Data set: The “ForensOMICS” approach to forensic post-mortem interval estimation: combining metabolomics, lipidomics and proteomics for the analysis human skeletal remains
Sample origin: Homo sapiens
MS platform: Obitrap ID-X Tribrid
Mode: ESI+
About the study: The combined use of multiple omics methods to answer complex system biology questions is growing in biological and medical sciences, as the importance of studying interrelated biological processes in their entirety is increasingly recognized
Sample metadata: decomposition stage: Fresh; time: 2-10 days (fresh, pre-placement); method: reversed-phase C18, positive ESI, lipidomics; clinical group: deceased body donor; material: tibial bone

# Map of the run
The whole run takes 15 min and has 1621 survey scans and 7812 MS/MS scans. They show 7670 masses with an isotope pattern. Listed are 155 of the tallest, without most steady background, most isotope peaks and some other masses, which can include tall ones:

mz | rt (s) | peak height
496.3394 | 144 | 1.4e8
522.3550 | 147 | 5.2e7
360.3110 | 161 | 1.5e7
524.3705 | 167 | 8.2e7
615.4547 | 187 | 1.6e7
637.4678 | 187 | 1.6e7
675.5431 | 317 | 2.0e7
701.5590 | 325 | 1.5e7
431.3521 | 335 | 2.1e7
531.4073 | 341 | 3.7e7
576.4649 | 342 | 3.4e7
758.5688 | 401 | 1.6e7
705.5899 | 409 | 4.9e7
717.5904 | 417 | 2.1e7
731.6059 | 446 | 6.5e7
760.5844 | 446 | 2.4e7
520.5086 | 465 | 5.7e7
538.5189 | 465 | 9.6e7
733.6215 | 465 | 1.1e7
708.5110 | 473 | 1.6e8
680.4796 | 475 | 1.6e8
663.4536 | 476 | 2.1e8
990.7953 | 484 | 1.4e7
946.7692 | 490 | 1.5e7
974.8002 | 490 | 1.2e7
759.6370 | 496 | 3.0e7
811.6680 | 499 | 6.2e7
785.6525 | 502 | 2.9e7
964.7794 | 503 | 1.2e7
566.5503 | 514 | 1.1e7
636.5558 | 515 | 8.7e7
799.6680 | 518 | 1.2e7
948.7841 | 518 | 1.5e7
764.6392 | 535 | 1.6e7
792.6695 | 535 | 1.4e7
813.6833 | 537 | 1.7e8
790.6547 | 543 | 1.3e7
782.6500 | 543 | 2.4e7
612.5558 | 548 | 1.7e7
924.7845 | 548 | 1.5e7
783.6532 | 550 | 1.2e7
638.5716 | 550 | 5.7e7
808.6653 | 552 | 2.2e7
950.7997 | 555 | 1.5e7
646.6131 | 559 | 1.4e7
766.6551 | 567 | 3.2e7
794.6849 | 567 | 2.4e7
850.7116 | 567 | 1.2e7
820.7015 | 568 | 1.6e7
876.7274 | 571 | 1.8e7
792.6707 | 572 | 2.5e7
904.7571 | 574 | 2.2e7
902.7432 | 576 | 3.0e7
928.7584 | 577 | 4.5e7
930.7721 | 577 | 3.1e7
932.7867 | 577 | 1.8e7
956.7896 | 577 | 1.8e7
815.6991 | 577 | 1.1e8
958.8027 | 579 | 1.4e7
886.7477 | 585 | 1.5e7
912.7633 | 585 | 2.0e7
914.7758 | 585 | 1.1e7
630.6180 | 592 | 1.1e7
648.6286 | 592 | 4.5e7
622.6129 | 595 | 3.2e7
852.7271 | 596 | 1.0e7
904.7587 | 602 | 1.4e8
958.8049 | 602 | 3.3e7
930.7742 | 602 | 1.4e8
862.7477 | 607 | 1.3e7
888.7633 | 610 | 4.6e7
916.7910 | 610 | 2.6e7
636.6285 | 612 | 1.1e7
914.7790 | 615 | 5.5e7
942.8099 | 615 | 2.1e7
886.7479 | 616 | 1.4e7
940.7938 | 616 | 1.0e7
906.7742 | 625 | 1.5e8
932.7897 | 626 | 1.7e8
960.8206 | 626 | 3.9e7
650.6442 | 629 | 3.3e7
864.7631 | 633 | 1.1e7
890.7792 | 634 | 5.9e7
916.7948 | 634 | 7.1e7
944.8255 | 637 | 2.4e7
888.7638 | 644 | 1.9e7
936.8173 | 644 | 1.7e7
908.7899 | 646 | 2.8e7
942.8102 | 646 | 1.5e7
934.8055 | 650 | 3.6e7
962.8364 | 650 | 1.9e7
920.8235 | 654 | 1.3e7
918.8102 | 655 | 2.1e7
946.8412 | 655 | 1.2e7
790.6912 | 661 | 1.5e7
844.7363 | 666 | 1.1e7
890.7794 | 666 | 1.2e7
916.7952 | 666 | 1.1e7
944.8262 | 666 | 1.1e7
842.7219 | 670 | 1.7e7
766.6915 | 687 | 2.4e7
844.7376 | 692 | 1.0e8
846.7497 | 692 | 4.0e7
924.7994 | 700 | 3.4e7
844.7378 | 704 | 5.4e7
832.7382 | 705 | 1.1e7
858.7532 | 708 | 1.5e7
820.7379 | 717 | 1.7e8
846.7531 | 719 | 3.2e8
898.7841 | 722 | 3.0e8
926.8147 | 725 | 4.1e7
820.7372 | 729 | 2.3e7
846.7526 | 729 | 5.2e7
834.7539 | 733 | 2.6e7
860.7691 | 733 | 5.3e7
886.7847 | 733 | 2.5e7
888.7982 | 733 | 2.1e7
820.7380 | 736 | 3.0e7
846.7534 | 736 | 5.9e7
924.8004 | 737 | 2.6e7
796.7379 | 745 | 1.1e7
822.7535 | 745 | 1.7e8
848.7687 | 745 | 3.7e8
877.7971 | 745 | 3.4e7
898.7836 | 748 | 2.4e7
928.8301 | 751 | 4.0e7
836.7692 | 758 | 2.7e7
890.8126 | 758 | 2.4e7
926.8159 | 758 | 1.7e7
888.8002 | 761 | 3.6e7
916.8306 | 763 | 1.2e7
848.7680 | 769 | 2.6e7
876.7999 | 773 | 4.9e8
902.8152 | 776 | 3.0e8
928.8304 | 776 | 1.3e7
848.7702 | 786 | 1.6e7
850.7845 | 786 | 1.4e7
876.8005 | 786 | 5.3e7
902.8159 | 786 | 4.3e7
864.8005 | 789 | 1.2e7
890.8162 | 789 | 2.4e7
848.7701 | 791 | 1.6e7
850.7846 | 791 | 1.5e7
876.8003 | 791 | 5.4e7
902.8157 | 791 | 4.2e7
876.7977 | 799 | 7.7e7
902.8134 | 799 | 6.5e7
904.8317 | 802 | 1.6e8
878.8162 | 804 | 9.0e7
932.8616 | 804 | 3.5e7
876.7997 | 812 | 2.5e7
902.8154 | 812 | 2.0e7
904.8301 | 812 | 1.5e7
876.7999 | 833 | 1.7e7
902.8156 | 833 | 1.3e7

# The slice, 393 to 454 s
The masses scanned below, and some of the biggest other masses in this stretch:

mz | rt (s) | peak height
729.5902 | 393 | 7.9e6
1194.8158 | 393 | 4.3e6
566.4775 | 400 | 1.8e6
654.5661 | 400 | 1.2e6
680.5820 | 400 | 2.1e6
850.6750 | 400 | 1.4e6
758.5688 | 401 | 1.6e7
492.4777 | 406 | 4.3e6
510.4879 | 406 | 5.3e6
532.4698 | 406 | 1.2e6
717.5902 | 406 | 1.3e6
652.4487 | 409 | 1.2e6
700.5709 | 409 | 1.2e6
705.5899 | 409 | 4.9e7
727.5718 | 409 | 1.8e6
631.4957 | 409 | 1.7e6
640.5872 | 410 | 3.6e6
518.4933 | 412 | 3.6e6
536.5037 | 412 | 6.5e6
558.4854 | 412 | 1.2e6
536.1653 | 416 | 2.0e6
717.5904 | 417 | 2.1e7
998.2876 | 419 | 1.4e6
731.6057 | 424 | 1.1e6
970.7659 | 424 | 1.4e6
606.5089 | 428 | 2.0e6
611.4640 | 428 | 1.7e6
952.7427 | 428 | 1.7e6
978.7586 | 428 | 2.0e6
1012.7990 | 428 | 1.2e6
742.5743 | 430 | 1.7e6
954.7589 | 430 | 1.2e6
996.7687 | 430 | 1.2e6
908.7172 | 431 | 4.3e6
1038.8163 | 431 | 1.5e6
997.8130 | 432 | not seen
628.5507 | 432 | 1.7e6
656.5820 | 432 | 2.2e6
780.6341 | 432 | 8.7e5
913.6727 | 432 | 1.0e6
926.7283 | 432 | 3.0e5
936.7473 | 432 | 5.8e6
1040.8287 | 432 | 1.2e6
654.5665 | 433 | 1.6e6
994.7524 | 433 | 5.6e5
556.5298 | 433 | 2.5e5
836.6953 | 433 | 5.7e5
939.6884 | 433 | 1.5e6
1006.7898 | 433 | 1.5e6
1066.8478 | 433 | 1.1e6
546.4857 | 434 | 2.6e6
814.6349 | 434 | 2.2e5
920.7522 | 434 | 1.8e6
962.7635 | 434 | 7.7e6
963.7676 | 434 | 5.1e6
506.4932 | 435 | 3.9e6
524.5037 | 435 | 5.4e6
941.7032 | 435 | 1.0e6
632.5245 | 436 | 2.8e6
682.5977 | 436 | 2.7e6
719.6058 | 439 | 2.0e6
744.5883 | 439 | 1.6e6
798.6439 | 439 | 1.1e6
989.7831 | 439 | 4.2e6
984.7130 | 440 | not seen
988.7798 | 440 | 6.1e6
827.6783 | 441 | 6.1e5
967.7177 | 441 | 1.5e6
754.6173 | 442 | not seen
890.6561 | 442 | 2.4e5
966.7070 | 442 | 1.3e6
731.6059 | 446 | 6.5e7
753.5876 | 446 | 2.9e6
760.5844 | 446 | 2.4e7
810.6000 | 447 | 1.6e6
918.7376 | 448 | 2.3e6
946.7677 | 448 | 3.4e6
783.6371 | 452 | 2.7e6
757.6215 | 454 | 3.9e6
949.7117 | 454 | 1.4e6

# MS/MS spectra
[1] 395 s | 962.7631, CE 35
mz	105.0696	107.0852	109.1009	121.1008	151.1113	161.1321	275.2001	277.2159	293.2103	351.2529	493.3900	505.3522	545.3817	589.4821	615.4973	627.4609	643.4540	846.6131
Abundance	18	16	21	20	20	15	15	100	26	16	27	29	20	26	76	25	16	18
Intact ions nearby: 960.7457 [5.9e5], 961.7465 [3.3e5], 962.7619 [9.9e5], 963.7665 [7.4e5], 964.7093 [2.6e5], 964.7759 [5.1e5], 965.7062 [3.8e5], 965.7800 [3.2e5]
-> Tentative composition C57H104NO10+. Estimated probability 0.53.
Peak formulas, by exact mass:
  615.4973 C39H67O5+
  589.4821 C37H65O5+
  545.3817 C33H53O6+
  505.3522 C30H49O6+
  493.3900 C33H51NO2+•
  351.2529 C21H35O4+
  293.2103 C18H29O3+
  277.2159 C18H29O2+
  275.2001 C18H27O2+
  161.1321 C12H17+
  151.1113 C10H15O+
  121.1008 C9H13+
  109.1009 C8H13+
  107.0852 C8H11+
  105.0696 C8H9+

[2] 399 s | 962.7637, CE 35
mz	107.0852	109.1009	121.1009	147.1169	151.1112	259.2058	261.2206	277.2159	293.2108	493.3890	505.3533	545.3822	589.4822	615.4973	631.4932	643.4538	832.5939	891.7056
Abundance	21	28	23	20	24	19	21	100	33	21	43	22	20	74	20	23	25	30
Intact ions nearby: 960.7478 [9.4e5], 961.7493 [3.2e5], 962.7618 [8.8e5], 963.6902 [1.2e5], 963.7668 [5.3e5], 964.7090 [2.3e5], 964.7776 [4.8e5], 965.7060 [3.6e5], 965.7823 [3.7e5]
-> Tentative composition C57H104NO10+. Estimated probability 0.53.
Peak formulas, by exact mass:
  891.7056 C57H95O7+
  631.4932 C39H67O6+
  615.4973 C39H67O5+
  589.4822 C37H65O5+
  545.3822 C33H53O6+
  505.3533 C33H47NO3+•
  493.3890 C30H53O5+
  293.2108 C18H29O3+
  277.2159 C18H29O2+
  261.2206 C18H29O+
  259.2058 C18H27O+
  151.1112 C10H15O+
  147.1169 C11H15+
  121.1009 C9H13+
  109.1009 C8H13+
  107.0852 C8H11+

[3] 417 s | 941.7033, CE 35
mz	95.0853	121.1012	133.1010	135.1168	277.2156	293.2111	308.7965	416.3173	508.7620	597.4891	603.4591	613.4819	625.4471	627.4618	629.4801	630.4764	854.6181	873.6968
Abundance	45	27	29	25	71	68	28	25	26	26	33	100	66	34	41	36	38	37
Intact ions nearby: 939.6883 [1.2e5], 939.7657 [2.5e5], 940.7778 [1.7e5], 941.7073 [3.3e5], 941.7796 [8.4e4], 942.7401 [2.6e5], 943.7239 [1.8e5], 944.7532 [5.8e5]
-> Small ions: 135.1168 C10H15+, 133.1010 C10H13+, 121.1012 C9H13+, 95.0853 C7H11+. No formula scored well. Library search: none.

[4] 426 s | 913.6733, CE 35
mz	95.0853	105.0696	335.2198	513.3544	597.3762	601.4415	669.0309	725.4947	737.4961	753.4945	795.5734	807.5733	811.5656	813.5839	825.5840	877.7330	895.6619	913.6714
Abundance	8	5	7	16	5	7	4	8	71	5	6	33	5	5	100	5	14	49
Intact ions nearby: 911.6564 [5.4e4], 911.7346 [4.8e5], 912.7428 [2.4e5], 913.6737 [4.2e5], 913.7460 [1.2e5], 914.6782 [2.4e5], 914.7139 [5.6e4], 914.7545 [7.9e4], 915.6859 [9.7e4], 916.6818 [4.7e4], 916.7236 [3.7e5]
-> Precursor loses H2O to 895.6619. Small ions: 105.0696 C8H9+, 95.0853 C7H11+. No formula scored well. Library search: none.

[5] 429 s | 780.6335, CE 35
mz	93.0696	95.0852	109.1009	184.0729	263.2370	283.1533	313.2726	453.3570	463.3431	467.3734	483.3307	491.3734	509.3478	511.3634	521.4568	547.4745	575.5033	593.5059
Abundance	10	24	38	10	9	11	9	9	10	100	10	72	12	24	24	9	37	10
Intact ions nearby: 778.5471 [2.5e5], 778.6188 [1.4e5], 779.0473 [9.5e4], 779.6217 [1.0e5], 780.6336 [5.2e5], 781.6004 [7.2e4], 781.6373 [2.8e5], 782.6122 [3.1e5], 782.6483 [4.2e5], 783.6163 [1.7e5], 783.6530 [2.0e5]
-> Tentative composition C46H86NO8+.
Peak formulas, by exact mass:
  575.5033 C37H67O4+
  521.4568 C33H61O4+
  511.3634 C29H51O7+
  509.3478 C29H49O7+
  491.3734 C30H51O5+
  483.3307 C27H47O7+
  467.3734 C28H51O5+
  453.3570 C27H49O5+
  313.2726 C19H37O3+
  283.1533 C15H23O5+
  263.2370 C18H31O+
  109.1009 C8H13+
  95.0852 C7H11+
  93.0696 C7H9+

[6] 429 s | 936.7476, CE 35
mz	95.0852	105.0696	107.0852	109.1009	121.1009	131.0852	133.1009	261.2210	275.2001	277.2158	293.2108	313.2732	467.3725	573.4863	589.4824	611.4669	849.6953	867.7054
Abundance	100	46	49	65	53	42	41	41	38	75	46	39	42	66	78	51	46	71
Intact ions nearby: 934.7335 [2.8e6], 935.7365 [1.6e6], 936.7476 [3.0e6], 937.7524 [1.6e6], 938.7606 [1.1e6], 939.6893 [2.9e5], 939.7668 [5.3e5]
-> Tentative composition C55H102NO10+. Estimated probability 0.65.
Peak formulas, by exact mass:
  589.4824 C37H65O5+
  573.4863 C37H65O4+
  467.3725 C28H51O5+
  313.2732 C19H37O3+
  293.2108 C18H29O3+
  277.2158 C18H29O2+
  275.2001 C18H27O2+
  261.2210 C18H29O+
  133.1009 C10H13+
  131.0852 C10H11+
  121.1009 C9H13+
  109.1009 C8H13+
  107.0852 C8H11+
  105.0696 C8H9+
  95.0852 C7H11+

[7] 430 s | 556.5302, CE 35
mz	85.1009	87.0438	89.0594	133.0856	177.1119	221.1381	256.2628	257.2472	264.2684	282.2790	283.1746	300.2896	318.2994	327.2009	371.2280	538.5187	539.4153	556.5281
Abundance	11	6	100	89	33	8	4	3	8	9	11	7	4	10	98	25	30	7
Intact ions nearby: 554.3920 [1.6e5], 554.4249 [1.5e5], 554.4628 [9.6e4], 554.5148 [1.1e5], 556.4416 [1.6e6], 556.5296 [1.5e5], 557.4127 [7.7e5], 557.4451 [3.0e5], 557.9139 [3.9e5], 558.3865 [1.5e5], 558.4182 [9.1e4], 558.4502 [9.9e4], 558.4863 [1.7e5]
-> Tentative composition C34H70NO4+. Estimated probability 0.66. The spectrum may be mixed.
Peak formulas, by exact mass:
  556.5281 C34H70NO4+ precursor
  538.5187 C34H68NO3+
  300.2896 C18H38NO2+
  282.2790 C18H36NO+
  264.2684 C18H34N+
  87.0438 C4H7O2+
  85.1009 C6H13+

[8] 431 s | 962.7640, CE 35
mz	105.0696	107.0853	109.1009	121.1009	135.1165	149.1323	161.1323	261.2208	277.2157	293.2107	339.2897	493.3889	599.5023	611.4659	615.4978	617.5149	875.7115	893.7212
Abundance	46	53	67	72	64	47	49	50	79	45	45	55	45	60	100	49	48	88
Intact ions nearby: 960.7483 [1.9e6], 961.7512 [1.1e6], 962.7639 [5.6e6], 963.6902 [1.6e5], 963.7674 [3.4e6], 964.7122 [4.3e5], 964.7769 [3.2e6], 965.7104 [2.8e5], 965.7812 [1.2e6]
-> Small ions: 161.1323 C12H17+, 149.1323 C11H17+, 135.1165 C10H15+, 121.1009 C9H13+, 109.1009 C8H13+, 107.0853 C8H11+, 105.0696 C8H9+. No formula scored well. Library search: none.

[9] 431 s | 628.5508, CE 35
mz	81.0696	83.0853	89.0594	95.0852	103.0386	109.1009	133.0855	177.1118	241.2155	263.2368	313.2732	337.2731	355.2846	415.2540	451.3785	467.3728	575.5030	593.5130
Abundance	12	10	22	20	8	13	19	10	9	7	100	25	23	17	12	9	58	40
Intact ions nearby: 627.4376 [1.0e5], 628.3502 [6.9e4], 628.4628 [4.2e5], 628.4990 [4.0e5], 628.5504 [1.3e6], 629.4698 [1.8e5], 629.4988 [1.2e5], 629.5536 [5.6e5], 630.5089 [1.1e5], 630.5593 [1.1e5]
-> Likely formula C37H70O6 ([M+NH4]+, ion C37H74NO6+). Estimated probability 0.99.
Peak formulas, by exact mass:
  593.5130 C37H69O5+
  575.5030 C37H67O4+
  355.2846 C21H39O4+
  337.2731 C21H37O3+
  313.2732 C19H37O3+
  263.2368 C18H31O+
  241.2155 C15H29O2+
  109.1009 C8H13+
  103.0386 C4H7O3+
  95.0852 C7H11+
  83.0853 C6H11+
  81.0696 C6H9+

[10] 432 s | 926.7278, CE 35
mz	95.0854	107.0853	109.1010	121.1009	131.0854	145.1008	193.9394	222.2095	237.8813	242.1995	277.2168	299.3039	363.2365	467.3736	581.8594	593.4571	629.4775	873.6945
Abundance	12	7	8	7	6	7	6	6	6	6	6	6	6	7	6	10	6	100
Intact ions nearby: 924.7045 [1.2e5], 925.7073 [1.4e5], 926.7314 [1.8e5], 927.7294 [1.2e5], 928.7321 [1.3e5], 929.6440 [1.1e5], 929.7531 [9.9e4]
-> Small ions: 145.1008 C11H13+, 131.0854 C10H11+, 121.1009 C9H13+, 109.1010 C8H13+, 107.0853 C8H11+, 95.0854 C7H11+. No formula scored well. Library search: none.

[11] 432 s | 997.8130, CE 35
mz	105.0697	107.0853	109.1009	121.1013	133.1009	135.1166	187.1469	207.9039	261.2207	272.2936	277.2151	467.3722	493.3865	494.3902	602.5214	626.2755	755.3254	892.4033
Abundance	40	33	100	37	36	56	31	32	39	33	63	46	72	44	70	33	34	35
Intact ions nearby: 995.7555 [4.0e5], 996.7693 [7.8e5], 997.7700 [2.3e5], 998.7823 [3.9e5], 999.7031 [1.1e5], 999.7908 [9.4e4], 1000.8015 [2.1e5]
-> Small ions: 135.1166 C10H15+, 133.1009 C10H13+, 121.1013 C9H13+, 109.1009 C8H13+, 107.0853 C8H11+, 105.0697 C8H9+. No formula scored well. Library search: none.

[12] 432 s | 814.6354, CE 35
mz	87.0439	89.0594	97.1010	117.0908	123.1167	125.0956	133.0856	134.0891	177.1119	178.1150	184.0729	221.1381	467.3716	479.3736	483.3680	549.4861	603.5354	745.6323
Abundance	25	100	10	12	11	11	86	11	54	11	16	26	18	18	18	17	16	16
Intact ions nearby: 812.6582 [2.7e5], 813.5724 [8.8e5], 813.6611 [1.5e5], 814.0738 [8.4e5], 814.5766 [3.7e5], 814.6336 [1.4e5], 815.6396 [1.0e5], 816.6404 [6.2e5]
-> Small ions: 133.0856 C6H13O3+, 125.0956 C8H13O+, 123.1167 C9H15+, 117.0908 C6H13O2+, 97.1010 C7H13+, 89.0594 C4H9O2+, 87.0439 C4H7O2+. No formula scored well. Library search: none. The spectrum may be mixed.

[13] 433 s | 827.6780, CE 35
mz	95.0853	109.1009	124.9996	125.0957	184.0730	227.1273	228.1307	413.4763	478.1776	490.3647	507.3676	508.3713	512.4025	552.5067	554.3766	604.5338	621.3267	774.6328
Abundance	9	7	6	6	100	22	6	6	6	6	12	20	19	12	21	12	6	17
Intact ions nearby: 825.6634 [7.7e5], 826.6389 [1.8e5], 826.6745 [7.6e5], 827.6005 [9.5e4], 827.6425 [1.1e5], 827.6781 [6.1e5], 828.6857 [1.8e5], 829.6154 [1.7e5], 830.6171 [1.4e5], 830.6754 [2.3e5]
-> Small ions: 125.0957 C8H13O+, 109.1009 C8H13+, 95.0853 C7H11+. No formula scored well. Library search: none.

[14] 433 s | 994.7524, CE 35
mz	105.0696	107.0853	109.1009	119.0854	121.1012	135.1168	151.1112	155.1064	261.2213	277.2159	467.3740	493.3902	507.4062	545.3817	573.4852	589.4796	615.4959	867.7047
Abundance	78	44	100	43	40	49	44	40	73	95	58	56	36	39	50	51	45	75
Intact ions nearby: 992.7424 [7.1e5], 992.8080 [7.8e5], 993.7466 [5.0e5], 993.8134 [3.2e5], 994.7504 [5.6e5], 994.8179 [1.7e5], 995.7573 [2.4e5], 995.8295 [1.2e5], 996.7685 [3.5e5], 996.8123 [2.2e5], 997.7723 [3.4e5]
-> Small ions: 155.1064 C9H15O2+, 151.1112 C10H15O+, 135.1168 C10H15+, 121.1012 C9H13+, 119.0854 C9H11+, 109.1009 C8H13+, 107.0853 C8H11+, 105.0696 C8H9+. No formula scored well. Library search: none.

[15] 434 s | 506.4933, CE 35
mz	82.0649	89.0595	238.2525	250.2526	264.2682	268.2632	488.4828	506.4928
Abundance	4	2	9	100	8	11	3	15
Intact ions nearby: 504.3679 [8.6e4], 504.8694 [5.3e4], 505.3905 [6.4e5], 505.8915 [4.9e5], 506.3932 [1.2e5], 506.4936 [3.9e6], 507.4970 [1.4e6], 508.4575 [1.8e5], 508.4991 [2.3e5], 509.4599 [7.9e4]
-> The ion is C33H64NO2+. Estimated probability 1.00. Class: Sphingolipids.
Peak formulas, by exact mass:
  506.4928 C33H64NO2+ precursor
  268.2632 C17H34NO+
  264.2682 C18H34N+
  250.2526 C17H32N+
  238.2525 C16H32N+

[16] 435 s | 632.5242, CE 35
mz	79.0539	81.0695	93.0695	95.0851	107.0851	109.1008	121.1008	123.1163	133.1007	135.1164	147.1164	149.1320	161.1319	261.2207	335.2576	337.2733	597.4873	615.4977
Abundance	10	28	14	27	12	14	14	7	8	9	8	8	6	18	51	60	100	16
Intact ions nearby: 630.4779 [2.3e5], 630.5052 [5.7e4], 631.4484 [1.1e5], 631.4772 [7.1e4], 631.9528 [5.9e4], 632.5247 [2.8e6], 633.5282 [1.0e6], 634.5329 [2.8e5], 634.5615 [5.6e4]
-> diacylglycerol; DG 18:2_18:3; C39H66O5; [M+NH4]+.
Peak formulas, by exact mass:
  615.4977 C39H67O5+
  597.4873 C39H65O4+
  337.2733 C21H37O3+
  335.2576 C21H35O3+
  261.2207 C18H29O+
  161.1319 C12H17+
  149.1320 C11H17+
  147.1164 C11H15+
  135.1164 C10H15+
  133.1007 C10H13+
  123.1163 C9H15+
  121.1008 C9H13+
  109.1008 C8H13+
  107.0851 C8H11+
  95.0851 C7H11+
  93.0695 C7H9+
  81.0695 C6H9+
  79.0539 C6H7+

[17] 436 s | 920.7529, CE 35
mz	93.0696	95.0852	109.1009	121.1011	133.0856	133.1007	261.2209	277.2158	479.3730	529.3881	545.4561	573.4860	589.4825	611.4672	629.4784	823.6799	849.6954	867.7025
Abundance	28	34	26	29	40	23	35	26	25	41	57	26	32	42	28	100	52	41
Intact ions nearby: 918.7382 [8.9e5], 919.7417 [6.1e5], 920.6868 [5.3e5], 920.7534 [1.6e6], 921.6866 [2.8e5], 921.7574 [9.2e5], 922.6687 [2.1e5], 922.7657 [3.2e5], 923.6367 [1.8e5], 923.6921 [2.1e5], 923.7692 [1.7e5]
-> Tentative composition C55H102NO9+.
Peak formulas, by exact mass:
  867.7025 C55H95O7+
  849.6954 C55H93O6+
  823.6799 C53H91O6+
  589.4825 C37H65O5+
  573.4860 C37H65O4+
  545.4561 C35H61O4+
  479.3730 C29H51O5+
  277.2158 C18H29O2+
  261.2209 C18H29O+
  133.1007 C10H13+
  121.1011 C9H13+
  109.1009 C8H13+
  95.0852 C7H11+
  93.0696 C7H9+

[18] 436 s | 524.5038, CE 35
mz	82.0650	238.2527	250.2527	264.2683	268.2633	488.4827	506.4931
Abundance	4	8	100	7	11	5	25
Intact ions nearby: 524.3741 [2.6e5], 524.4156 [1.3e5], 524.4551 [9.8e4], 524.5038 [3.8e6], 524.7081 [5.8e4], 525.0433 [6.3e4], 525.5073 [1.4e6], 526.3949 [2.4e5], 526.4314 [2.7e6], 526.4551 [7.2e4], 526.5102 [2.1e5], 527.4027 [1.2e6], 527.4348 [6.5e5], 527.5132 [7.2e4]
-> Likely formula C33H65NO3 ([M+H]+, ion C33H66NO3+). Estimated probability 1.00. Class: Sphingolipids.
Peak formulas, by exact mass:
  506.4931 C33H64NO2+
  488.4827 C33H62NO+
  268.2633 C17H34NO+
  264.2683 C18H34N+
  250.2527 C17H32N+
  238.2527 C16H32N+

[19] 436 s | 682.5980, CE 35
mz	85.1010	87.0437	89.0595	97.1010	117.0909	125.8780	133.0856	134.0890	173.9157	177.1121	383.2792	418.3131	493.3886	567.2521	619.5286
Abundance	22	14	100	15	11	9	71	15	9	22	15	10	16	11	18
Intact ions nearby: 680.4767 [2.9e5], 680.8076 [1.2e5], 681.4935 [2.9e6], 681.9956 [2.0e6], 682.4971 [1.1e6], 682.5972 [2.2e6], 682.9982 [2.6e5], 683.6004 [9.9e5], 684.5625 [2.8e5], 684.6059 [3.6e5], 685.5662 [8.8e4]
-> Likely formula C41H76O6 ([M+NH4]+, ion C41H80NO6+). Estimated probability 0.84. The spectrum may be mixed.
Peak formulas, by exact mass:
  619.5286 C39H71O5+
  383.2792 C22H39O5+
  117.0909 C6H13O2+
  97.1010 C7H13+
  87.0437 C4H7O2+
  85.1010 C6H13+

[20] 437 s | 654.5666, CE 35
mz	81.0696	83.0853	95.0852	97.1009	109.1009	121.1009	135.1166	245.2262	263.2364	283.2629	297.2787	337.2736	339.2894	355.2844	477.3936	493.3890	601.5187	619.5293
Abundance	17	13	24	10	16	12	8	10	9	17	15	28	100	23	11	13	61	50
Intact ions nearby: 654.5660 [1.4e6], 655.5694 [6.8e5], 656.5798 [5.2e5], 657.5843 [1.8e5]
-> Tentative composition C39H76NO6+.
Peak formulas, by exact mass:
  619.5293 C39H71O5+
  601.5187 C39H69O4+
  355.2844 C21H39O4+
  339.2894 C21H39O3+
  337.2736 C21H37O3+
  297.2787 C19H37O2+
  283.2629 C18H35O2+
  263.2364 C18H31O+
  245.2262 C18H29+
  135.1166 C10H15+
  121.1009 C9H13+
  109.1009 C8H13+
  97.1009 C7H13+
  95.0852 C7H11+
  83.0853 C6H11+
  81.0696 C6H9+

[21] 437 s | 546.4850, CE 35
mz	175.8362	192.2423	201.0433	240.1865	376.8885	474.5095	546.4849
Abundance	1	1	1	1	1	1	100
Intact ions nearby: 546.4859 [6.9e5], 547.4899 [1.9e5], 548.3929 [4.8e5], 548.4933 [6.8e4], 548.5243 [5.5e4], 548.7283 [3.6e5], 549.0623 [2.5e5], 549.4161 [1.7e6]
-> Comes out with scan 18, and the two masses fit one molecule, C33H65NO3, as [M+H]+ there and [M+Na]+ here. So this ion is probably C33H65NNaO3+.

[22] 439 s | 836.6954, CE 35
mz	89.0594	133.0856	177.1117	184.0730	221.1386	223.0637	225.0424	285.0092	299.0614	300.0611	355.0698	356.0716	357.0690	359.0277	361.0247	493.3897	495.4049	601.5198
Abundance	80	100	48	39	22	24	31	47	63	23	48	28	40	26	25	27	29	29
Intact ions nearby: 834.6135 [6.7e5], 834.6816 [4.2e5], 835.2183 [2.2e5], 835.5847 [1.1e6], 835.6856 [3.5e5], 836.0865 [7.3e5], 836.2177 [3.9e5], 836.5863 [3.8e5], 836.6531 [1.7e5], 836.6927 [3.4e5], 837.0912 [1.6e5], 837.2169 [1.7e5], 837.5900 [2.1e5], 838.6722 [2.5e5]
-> Small ions: 133.0856 C6H13O3+, 89.0594 C4H9O2+. No formula scored well. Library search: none. The spectrum may be mixed.

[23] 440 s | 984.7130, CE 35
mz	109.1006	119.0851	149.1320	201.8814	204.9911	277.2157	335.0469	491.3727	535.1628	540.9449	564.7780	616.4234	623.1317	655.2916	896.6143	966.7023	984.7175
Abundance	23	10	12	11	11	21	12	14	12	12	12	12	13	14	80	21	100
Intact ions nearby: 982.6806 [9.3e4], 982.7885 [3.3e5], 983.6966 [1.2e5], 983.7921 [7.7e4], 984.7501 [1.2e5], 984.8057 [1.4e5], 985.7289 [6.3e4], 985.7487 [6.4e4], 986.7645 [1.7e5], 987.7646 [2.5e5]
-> Precursor loses H2O to 966.7023. Small ions: 149.1320 C11H17+, 119.0851 C9H11+, 109.1006 C8H13+. No formula scored well. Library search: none.

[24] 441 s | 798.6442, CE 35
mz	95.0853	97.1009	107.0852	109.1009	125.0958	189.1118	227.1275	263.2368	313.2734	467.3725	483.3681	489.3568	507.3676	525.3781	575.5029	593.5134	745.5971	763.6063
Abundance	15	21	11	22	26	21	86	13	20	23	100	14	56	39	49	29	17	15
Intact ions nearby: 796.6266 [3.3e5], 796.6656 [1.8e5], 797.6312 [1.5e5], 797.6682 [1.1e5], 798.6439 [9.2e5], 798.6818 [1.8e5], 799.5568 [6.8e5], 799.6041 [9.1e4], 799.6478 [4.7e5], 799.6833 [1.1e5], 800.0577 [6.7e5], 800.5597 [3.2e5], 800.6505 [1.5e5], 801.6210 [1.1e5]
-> Tentative composition C46H88NO9+. Estimated probability 0.69.
Peak formulas, by exact mass:
  763.6063 C46H83O8+
  745.5971 C46H81O7+
  593.5134 C37H69O5+
  575.5029 C37H67O4+
  525.3781 C30H53O7+
  483.3681 C28H51O6+
  467.3725 C28H51O5+
  313.2734 C19H37O3+
  263.2368 C18H31O+
  227.1275 C12H19O4+
  189.1118 C9H17O4+
  125.0958 C8H13O+
  109.1009 C8H13+
  107.0852 C8H11+
  97.1009 C7H13+
  95.0853 C7H11+

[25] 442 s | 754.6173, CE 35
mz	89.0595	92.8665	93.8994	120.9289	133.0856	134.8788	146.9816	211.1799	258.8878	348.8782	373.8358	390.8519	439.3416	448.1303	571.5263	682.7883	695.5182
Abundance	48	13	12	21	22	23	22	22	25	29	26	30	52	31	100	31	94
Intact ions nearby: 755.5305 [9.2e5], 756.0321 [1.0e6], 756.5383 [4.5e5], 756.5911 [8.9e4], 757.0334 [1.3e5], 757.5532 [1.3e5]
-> Tentative composition C44H84NO8+. This scan alone may not settle the call.

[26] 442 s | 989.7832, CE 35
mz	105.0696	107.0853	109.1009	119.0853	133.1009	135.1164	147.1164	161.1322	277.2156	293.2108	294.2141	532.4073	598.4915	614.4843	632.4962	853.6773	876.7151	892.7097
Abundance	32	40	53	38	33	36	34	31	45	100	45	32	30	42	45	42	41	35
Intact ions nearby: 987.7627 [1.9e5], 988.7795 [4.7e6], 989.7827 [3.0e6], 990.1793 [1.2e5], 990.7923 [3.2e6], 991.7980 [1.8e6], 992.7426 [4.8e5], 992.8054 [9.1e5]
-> Small ions: 161.1322 C12H17+, 147.1164 C11H15+, 135.1164 C10H15+, 133.1009 C10H13+, 119.0853 C9H11+, 109.1009 C8H13+, 107.0853 C8H11+, 105.0696 C8H9+. No formula scored well. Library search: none.

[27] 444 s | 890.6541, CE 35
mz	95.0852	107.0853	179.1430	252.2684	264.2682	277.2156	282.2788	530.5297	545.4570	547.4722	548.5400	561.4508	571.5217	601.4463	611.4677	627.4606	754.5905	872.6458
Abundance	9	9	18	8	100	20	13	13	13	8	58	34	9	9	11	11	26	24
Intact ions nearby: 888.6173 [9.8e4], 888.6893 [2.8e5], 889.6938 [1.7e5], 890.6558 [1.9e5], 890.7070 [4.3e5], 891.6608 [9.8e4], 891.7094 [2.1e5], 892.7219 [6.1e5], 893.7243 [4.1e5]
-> Likely formula C48H91NO13 ([M+H]+, ion C48H92NO13+). Estimated probability 0.93. Class: Sphingolipids.
Peak formulas, by exact mass:
  872.6458 C48H90NO12+
  754.5905 C44H82O9+•
  548.5400 C36H70NO2+
  547.4722 C35H63O4+
  530.5297 C36H68NO+
  282.2788 C18H36NO+
  277.2156 C18H29O2+
  264.2682 C18H34N+
  252.2684 C17H34N+
  179.1430 C12H19O+
  107.0853 C8H11+
  95.0852 C7H11+

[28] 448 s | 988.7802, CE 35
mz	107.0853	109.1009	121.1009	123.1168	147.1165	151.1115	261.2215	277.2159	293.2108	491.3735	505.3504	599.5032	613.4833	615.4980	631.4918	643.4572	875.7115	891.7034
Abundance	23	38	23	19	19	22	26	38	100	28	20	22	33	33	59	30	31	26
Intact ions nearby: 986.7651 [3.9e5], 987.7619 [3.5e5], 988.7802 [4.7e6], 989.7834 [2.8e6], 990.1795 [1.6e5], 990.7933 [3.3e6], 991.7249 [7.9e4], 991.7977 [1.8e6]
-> Tentative composition C59H106NO10+.
Peak formulas, by exact mass:
  891.7034 C57H95O7+
  875.7115 C57H95O6+
  643.4572 C39H63O7+
  631.4918 C39H67O6+
  615.4980 C39H67O5+
  613.4833 C39H65O5+
  599.5032 C39H67O4+
  505.3504 C30H49O6+
  491.3735 C30H51O5+
  293.2108 C18H29O3+
  277.2159 C18H29O2+
  261.2215 C18H29O+
  151.1115 C10H15O+
  147.1165 C11H15+
  123.1168 C9H15+
  121.1009 C9H13+
  109.1009 C8H13+
  107.0853 C8H11+

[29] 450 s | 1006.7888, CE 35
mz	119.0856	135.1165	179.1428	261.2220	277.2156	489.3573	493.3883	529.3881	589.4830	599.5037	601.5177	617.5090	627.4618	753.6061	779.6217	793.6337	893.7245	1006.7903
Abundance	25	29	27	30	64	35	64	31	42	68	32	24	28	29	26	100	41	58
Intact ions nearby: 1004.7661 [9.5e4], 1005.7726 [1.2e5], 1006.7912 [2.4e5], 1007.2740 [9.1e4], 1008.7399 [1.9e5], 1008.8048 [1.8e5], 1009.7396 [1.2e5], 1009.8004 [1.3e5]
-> Small ions: 135.1165 C10H15+, 119.0856 C9H11+. No formula scored well. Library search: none.

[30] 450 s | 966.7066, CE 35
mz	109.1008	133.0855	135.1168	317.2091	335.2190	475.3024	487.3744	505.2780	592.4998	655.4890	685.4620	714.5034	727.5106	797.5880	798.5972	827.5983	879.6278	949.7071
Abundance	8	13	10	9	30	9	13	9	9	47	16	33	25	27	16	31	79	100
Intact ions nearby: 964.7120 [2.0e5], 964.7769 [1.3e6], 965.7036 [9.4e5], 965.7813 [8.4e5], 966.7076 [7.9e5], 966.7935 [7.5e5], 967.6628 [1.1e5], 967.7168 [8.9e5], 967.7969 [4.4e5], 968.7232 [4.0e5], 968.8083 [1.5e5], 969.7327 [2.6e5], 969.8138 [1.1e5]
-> Small ions: 135.1168 C10H15+, 133.0855 C6H13O3+, 109.1008 C8H13+. No formula scored well. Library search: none.

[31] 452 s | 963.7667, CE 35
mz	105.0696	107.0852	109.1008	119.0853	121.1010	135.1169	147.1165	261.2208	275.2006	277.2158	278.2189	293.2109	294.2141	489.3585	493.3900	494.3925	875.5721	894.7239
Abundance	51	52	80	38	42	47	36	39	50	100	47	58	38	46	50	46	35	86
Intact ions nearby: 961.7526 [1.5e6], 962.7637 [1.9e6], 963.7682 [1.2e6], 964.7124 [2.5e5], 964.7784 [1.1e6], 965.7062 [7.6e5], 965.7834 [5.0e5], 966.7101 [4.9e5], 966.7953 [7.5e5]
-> Small ions: 147.1165 C11H15+, 135.1169 C10H15+, 121.1010 C9H13+, 119.0853 C9H11+, 109.1008 C8H13+, 107.0852 C8H11+, 105.0696 C8H9+. No formula scored well. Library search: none.

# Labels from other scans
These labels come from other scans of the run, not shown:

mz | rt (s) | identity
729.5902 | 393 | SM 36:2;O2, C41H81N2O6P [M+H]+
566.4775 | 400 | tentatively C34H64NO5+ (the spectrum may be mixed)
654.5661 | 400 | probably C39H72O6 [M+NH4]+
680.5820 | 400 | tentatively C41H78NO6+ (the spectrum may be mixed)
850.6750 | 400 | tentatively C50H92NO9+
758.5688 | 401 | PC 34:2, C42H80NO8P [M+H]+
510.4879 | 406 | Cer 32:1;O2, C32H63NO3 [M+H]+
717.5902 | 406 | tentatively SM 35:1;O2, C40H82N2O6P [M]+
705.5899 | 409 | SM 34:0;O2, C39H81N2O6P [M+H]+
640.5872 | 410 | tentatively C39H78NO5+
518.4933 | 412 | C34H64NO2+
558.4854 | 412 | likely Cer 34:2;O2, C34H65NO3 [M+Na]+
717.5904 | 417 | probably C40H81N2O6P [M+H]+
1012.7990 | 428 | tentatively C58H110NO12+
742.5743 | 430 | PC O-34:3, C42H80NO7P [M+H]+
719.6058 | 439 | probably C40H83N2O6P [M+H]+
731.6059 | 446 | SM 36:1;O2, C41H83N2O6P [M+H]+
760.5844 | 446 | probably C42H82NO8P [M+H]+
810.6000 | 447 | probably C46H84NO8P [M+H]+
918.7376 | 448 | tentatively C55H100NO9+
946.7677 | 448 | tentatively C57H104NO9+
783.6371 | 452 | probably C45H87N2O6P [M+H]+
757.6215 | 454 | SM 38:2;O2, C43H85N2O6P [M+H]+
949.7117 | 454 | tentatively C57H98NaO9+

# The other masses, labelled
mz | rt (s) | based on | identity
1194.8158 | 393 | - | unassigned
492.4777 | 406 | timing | probably [M+H-H2O]+ of the molecule that gives 510.4879 (Cer 32:1;O2)
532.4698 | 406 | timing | probably [M+Na]+ of the molecule that gives 510.4879 (Cer 32:1;O2)
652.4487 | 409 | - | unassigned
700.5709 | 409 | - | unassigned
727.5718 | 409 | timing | probably [M+Na]+ of the molecule that gives 705.5899 (SM 34:0;O2)
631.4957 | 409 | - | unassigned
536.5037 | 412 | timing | probably [M+H]+ of the molecule that gives 558.4854 (likely Cer 34:2;O2)
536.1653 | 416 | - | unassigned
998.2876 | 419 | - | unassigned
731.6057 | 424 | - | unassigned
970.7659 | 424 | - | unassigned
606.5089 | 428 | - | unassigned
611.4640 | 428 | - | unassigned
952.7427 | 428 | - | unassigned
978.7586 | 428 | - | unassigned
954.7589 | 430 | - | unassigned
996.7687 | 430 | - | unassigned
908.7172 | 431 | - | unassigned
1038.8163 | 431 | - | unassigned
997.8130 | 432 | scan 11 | unassigned
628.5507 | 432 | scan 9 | probably C37H70O6 [M+NH4]+
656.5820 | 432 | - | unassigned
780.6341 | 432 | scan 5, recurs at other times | tentatively C46H86NO8+ (perhaps background, or a peak's tail)
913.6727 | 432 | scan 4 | unassigned
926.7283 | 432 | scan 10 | unassigned
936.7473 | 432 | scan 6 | tentatively C55H102NO10+
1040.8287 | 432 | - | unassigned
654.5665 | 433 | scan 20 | tentatively C39H76NO6+
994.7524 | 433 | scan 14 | unassigned
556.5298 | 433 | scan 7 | tentatively C34H70NO4+ (the spectrum may be mixed)
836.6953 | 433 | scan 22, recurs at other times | unassigned (perhaps background, or a peak's tail)
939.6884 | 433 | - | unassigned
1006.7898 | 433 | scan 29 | unassigned
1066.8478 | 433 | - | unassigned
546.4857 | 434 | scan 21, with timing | probably [M+Na]+ of the molecule that gives 524.5037 (C33H65NO3)
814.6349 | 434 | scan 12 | unassigned
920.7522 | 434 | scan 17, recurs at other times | tentatively C55H102NO9+ (perhaps background, or a peak's tail)
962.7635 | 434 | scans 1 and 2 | tentatively C57H104NO10+
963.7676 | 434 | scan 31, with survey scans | probably an isotope peak of 962.7635
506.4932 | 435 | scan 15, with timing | probably [M+H-H2O]+ of the molecule that gives 524.5037 (C33H65NO3)
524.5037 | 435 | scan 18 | probably C33H65NO3 [M+H]+
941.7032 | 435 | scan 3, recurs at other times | unassigned (perhaps background, or a peak's tail)
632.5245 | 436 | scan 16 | DG 18:2_18:3, C39H66O5 [M+NH4]+
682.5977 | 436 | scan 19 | probably C41H76O6 [M+NH4]+ (the spectrum may be mixed)
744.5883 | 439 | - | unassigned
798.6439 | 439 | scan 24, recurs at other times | tentatively C46H88NO9+ (perhaps background, or a peak's tail)
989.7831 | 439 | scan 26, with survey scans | probably an isotope peak of 988.7798
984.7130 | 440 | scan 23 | unassigned
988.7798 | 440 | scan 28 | tentatively C59H106NO10+
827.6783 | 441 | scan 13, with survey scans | probably an isotope peak of 826.6745
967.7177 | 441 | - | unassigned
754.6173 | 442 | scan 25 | tentatively C44H84NO8+ (not in the survey scan, so doubtful)
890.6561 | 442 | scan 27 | probably C48H91NO13 [M+H]+
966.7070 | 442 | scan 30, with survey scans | probably an isotope peak of 965.7048
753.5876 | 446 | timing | probably [M+Na]+ of the molecule that gives 731.6059 (SM 36:1;O2)

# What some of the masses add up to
- At 406 s, 3 masses probably come from one molecule, Cer 32:1;O2 (C32H63NO3): 510.4879 [M+H]+, 532.4698 [M+Na]+ and 492.4777 [M+H-H2O]+.
- At 409 s, 2 masses probably come from one molecule, SM 34:0;O2 (C39H81N2O6P): 705.5899 [M+H]+ and 727.5718 [M+Na]+.
- At 412 s, 2 masses probably come from one molecule, likely Cer 34:2;O2 (C34H65NO3): 558.4854 [M+Na]+ and 536.5037 [M+H]+.
- At 435 s, 3 masses probably come from one molecule, C33H65NO3: 524.5037 [M+H]+, 546.4857 [M+Na]+ and 506.4932 [M+H-H2O]+.
- At 446 s, 2 masses probably come from one molecule, SM 36:1;O2 (C41H83N2O6P): 731.6059 [M+H]+ and 753.5876 [M+Na]+.